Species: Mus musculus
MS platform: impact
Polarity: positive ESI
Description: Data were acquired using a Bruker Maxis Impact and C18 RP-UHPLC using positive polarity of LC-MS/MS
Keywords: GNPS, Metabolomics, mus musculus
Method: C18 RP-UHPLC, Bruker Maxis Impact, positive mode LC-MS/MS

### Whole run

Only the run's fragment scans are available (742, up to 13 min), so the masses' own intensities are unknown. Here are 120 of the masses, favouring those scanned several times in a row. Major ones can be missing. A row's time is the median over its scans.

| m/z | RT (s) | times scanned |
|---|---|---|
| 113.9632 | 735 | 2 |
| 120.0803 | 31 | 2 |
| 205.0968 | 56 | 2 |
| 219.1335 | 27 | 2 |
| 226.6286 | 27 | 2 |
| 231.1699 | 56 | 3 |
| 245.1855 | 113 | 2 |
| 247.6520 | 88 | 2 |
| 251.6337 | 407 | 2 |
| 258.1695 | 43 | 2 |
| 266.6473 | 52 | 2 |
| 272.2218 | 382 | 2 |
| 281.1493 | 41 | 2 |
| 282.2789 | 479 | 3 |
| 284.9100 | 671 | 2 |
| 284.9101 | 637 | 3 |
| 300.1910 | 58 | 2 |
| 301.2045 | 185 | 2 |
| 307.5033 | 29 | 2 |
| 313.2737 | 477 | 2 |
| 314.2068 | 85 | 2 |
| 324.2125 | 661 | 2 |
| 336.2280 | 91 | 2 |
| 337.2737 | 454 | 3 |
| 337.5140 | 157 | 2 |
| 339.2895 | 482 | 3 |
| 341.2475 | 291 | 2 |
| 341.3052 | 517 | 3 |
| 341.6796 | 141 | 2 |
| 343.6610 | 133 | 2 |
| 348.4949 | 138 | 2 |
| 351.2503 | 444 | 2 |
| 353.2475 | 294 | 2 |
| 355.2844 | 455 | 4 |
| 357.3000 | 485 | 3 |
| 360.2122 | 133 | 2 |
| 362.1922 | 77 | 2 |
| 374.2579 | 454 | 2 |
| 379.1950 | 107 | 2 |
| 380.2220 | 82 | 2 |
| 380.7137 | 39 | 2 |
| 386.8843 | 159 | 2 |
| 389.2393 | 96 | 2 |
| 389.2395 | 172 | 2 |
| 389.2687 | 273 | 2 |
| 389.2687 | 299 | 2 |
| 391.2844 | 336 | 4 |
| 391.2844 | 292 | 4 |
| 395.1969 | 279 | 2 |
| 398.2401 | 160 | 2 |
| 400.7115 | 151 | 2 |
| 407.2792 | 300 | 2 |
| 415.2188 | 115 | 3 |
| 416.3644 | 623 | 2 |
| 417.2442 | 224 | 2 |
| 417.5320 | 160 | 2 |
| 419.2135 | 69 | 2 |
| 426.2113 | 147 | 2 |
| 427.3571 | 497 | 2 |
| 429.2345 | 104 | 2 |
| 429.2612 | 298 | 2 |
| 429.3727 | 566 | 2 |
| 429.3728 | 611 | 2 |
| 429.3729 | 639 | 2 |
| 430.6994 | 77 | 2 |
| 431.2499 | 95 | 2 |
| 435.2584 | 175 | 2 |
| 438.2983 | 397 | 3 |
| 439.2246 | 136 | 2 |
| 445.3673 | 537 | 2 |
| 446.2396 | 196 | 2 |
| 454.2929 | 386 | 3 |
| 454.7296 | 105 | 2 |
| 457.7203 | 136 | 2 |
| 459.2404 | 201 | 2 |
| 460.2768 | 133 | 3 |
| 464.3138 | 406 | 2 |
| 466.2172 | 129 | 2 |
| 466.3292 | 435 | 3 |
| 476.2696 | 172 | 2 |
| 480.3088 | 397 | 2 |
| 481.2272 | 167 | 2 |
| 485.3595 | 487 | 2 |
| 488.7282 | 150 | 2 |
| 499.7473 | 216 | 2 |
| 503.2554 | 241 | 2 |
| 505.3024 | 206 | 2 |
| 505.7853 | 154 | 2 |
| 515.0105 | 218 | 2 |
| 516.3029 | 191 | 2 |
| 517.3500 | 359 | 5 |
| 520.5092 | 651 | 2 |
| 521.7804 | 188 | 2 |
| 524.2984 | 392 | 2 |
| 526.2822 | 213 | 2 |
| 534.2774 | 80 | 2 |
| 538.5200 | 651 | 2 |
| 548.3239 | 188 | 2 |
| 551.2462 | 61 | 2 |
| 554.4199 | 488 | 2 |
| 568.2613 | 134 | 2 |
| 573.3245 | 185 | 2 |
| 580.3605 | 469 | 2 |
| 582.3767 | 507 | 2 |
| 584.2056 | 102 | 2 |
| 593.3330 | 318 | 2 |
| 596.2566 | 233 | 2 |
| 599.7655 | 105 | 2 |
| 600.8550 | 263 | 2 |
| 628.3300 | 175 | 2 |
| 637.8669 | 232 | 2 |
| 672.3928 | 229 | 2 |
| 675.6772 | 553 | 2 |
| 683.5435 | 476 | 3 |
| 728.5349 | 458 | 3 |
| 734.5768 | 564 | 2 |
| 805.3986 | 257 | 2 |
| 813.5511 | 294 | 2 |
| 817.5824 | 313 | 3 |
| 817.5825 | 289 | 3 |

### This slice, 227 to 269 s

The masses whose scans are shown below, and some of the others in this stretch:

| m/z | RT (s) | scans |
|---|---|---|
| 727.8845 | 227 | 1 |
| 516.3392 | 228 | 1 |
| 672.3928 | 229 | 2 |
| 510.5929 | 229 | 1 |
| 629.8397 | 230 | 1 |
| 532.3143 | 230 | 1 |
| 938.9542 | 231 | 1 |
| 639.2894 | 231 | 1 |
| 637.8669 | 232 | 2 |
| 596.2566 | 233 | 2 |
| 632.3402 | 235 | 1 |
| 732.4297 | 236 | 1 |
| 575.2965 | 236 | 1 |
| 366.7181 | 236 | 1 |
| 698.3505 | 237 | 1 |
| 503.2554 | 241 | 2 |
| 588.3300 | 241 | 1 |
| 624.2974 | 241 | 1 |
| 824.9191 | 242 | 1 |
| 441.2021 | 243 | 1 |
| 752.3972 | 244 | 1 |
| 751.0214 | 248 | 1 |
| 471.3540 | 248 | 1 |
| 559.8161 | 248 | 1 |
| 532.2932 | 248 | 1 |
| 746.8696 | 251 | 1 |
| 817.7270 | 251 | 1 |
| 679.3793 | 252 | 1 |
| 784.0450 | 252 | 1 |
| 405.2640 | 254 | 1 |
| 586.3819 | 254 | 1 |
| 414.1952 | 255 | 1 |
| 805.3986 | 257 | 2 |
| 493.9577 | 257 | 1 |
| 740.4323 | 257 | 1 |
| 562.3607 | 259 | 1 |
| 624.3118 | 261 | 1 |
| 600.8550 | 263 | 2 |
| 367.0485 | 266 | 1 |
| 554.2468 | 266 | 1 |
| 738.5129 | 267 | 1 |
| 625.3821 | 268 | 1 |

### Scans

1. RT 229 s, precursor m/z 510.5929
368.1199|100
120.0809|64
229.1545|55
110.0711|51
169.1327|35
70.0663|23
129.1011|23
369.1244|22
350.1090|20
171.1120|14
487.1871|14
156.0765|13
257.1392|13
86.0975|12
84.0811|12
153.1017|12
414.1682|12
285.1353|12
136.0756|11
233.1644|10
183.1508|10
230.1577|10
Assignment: By mass alone: 153.1017 C8H13N2O+, 136.0756 C8H10NO+, 110.0711 C5H8N3+, 84.0811 C5H10N+.

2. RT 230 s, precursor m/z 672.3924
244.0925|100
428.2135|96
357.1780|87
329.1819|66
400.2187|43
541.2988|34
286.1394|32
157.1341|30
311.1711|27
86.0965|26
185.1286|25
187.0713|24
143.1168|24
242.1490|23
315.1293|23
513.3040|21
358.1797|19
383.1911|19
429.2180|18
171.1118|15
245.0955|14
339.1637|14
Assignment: By mass alone: 86.0965 C5H12N+.

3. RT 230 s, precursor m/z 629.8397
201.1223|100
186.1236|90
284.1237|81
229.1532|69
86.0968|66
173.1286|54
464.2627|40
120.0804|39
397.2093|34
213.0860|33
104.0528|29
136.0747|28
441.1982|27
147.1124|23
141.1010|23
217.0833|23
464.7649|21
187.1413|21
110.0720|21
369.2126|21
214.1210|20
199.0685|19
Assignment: By mass alone: 147.1124 C6H15N2O2+, 86.0968 C5H12N+.

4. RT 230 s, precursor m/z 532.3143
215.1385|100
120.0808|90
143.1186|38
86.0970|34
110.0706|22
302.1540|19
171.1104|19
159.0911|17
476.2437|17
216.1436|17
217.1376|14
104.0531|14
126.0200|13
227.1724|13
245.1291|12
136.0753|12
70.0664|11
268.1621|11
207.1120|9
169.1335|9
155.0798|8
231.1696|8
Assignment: Tentative composition C27H42N5O6+. Estimated probability 0.54.
Peaks: 231.1696: C11H23N2O3+; 215.1385: C10H19N2O3+; 207.1120: C11H15N2O2+; 169.1335: C9H17N2O+; 159.0911: C10H11N2+; 136.0753: C8H10NO+; 110.0706: C5H8N3+; 86.0970: C5H12N+

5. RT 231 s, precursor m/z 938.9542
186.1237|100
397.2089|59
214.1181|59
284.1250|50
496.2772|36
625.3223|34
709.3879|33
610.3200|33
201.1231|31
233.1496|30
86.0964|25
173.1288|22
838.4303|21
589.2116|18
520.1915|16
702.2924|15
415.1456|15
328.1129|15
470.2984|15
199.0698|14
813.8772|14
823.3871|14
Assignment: By mass alone: 86.0964 C5H12N+.

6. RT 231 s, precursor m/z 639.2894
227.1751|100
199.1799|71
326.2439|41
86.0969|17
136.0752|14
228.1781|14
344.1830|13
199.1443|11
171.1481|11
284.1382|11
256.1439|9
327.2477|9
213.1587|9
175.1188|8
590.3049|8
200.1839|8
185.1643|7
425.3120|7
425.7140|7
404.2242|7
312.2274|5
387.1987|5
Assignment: By mass alone: 136.0752 C8H10NO+, 86.0969 C5H12N+.

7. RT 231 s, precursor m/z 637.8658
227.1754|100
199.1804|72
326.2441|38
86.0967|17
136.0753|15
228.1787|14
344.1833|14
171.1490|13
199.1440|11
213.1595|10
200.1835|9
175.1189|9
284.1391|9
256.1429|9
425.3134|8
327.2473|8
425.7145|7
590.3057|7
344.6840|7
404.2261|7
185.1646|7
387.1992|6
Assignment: By mass alone: 171.1490 C9H19N2O+, 136.0753 C8H10NO+, 86.0967 C5H12N+.

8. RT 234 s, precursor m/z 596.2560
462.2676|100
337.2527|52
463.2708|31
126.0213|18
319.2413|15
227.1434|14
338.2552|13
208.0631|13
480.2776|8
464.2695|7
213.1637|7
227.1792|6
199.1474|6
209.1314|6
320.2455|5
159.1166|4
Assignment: Tentatively 3-Sulfocholyltaurine, CC(CCC(=O)NCCS(=O)(=O)O)C1CCC2C3C(O)CC4CC(OS(=O)(=O)O)CCC4(C)C3CC(O)C12C or a related isomer (C26H45NO10S2, [M+H]+). Estimated probability 0.53. Class: Steroids and steroid derivatives.
Peaks: 337.2527: C24H33O+; 319.2413: C24H31+; 227.1792: C17H23+; 227.1434: C16H19O+; 213.1637: C16H21+; 209.1314: C16H17+; 208.0631: C7H14NO4S+; 199.1474: C15H19+; 159.1166: C12H15+; 126.0213: C2H8NO3S+
Ranked candidates for C26H45NO10S2 [M+H]+: 3-Sulfocholyltaurine, CC(CCC(=O)NCCS(=O)(=O)O)C1CCC2C3C(O)CC4CC(OS(=O)(=O)O)CCC4(C)C3CC(O)C12C, p=40%; CC(CCC(=O)NCCS(=O)(=O)O)C1CCC2C3C(OS(=O)(=O)O)CC4CC(O)CCC4(C)C3CC(O)C12C, p=13%; CC(CCC(=O)NCCS(=O)(=O)O)C1CCC2C3C(OS(=O)(=O)O)C(O)C4CC(O)CCC4(C)C3CCC12C, p=6%; none of these, p=41%

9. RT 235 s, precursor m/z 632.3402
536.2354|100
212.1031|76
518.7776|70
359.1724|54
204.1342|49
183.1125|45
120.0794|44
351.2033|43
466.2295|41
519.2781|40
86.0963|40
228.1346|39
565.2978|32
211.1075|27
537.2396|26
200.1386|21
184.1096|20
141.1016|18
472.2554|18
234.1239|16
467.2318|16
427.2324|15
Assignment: By mass alone: 141.1016 C7H13N2O+, 86.0963 C5H12N+.

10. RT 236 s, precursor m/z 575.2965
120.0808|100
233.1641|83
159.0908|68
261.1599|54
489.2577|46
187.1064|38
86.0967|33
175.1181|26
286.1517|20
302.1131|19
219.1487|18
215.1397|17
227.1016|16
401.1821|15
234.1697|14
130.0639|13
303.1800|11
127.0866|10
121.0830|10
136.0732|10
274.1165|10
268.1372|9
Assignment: By mass alone: 159.0908 C10H11N2+, 127.0866 C6H11N2O+, 86.0967 C5H12N+.

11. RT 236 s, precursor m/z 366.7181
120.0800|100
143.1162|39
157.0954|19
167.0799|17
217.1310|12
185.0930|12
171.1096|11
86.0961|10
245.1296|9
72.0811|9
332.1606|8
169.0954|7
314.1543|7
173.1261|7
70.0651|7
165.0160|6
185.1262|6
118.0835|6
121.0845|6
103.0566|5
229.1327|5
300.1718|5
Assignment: By mass alone: 86.0961 C5H12N+, 72.0811 C4H10N+, 70.0651 C4H8N+.

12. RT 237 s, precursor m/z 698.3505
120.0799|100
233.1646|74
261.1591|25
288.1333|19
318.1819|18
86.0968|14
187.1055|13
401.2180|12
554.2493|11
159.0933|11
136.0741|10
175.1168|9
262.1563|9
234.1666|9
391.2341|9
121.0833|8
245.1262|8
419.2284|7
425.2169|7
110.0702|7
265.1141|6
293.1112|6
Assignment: By mass alone: 110.0702 C5H8N3+, 86.0968 C5H12N+.

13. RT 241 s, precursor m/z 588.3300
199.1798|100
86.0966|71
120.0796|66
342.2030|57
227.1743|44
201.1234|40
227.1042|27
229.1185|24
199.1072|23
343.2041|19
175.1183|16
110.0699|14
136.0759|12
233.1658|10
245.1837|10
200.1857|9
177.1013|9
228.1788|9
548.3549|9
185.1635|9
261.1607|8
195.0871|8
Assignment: By mass alone: 136.0759 C8H10NO+, 86.0966 C5H12N+.

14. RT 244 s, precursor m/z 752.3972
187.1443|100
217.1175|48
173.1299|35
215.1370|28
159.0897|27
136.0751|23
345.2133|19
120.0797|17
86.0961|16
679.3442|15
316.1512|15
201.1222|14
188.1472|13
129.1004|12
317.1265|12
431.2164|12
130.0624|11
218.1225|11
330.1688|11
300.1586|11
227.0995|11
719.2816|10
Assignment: By mass alone: 136.0751 C8H10NO+, 86.0961 C5H12N+.

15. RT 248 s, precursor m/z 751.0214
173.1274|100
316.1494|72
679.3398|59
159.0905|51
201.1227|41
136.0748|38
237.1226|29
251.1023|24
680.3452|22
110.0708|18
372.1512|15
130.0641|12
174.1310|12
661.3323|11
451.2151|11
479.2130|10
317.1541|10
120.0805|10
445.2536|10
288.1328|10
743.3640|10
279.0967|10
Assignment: By mass alone: 159.0905 C10H11N2+, 130.0641 C9H8N+, 110.0708 C5H8N3+.

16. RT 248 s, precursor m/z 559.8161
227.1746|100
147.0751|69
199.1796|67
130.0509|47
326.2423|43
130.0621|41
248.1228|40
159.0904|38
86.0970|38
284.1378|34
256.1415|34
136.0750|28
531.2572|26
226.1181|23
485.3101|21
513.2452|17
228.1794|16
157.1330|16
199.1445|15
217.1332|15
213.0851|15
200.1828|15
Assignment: By mass alone: 157.1330 C8H17N2O+.

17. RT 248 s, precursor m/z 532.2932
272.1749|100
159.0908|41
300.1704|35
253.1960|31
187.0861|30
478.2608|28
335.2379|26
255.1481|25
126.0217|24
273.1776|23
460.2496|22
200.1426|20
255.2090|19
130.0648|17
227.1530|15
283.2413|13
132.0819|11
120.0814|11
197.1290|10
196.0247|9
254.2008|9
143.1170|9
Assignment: Ion formula C26H46NO8S+; adduct and structure open. This scan alone may not settle the call.

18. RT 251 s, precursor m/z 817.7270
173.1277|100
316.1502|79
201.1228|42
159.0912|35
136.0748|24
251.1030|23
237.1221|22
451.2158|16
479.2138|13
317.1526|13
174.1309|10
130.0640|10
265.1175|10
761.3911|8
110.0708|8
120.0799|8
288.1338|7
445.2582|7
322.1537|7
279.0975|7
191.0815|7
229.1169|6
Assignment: By mass alone: 159.0912 C10H11N2+, 130.0640 C9H8N+, 110.0708 C5H8N3+.

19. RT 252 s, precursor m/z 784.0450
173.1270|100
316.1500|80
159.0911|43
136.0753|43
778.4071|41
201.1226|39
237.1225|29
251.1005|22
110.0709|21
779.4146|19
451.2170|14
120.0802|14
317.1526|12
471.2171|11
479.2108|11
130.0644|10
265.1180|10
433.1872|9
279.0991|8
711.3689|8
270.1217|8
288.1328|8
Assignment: By mass alone: 159.0911 C10H11N2+, 136.0753 C8H10NO+, 130.0644 C9H8N+, 110.0709 C5H8N3+.

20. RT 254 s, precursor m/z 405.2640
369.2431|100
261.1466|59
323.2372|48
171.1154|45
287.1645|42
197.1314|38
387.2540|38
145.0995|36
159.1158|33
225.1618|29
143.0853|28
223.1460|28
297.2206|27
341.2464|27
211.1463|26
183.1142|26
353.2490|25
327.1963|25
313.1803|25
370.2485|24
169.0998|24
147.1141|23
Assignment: Ion formula C24H37O5+; adduct and structure open.

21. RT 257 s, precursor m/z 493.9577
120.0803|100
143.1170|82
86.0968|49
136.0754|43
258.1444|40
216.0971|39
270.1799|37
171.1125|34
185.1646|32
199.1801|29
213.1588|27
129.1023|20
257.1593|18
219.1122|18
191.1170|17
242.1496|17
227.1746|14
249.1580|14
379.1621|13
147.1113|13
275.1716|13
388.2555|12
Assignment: By mass alone: 171.1125 C8H15N2O2+, 136.0754 C8H10NO+, 129.1023 C6H13N2O+, 86.0968 C5H12N+.

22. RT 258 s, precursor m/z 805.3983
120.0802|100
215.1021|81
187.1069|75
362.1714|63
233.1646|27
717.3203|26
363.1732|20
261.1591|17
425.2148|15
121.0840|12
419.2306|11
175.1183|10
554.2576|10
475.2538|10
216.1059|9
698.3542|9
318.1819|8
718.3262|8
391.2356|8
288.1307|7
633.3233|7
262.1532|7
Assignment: Unknown.

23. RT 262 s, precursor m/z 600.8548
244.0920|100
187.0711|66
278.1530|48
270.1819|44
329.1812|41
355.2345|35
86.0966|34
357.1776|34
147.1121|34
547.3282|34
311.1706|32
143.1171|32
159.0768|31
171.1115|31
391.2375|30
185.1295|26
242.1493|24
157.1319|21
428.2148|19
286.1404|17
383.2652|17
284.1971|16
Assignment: By mass alone: 147.1121 C6H15N2O2+, 86.0966 C5H12N+.

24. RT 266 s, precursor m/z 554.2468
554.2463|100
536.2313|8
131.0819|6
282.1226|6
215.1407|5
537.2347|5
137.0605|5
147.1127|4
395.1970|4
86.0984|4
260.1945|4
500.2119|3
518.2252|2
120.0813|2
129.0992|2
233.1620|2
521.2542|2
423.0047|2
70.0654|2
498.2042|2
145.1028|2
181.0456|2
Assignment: Precursor loses 2 H2O to 518.2252, 3 H2O to 500.2119. By mass alone: 147.1127 C6H15N2O2+, 70.0654 C4H8N+.

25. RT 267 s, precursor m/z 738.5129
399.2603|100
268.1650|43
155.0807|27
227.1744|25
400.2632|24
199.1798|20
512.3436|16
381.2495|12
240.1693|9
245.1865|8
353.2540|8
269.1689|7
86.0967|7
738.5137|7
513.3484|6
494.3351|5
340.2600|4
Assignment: C37H68N7O8+; most likely C37H67N7O8 as [M+H]+. No structure assigned. Estimated probability 0.86. Class: Carboxylic acids and derivatives.
Peaks: 738.5137: C37H68N7O8+ (precursor); 512.3436: C25H46N5O6+; 381.2495: C19H33N4O4+; 353.2540: C18H33N4O3+; 268.1650: C13H22N3O3+; 240.1693: C12H22N3O2+; 227.1744: C12H23N2O2+; 199.1798: C11H23N2O+; 155.0807: C7H11N2O2+; 86.0967: C5H12N+

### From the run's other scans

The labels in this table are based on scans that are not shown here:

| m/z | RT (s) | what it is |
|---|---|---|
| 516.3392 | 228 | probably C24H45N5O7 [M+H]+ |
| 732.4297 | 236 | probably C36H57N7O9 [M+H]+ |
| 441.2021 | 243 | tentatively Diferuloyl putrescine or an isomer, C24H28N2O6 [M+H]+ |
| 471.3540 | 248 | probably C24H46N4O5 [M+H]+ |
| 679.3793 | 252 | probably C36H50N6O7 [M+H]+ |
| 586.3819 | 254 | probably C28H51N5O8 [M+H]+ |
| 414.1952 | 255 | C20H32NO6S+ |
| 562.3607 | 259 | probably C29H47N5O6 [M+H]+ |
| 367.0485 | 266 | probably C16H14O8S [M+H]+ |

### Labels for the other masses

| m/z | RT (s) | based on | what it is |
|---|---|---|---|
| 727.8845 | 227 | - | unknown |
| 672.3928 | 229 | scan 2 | unknown |
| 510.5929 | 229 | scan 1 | unknown |
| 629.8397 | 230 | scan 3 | unknown |
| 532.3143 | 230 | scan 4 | tentatively C27H42N5O6+ |
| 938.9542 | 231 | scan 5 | unknown |
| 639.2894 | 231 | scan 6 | unknown |
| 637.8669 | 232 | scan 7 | unknown |
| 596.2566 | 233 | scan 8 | tentatively 3-Sulfocholyltaurine or an isomer, C26H45NO10S2 [M+H]+ |
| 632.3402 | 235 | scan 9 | unknown |
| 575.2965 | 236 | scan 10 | unknown |
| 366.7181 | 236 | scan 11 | unknown |
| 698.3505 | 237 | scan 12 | unknown |
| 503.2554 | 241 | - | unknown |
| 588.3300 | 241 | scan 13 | unknown |
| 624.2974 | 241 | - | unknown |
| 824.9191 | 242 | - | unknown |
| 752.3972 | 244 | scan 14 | unknown |
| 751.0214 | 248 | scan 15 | unknown |
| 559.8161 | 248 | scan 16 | unknown |
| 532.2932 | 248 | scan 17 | probably C26H46NO8S+ |
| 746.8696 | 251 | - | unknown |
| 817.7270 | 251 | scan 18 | unknown |
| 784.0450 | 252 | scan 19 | unknown |
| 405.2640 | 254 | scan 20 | probably C24H37O5+ |
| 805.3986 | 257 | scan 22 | unknown |
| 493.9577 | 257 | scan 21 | unknown |
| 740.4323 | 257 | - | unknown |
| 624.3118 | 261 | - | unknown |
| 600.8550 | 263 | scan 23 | unknown |
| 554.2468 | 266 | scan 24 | unknown |
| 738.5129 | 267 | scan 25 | probably C37H67N7O8 [M+H]+ |
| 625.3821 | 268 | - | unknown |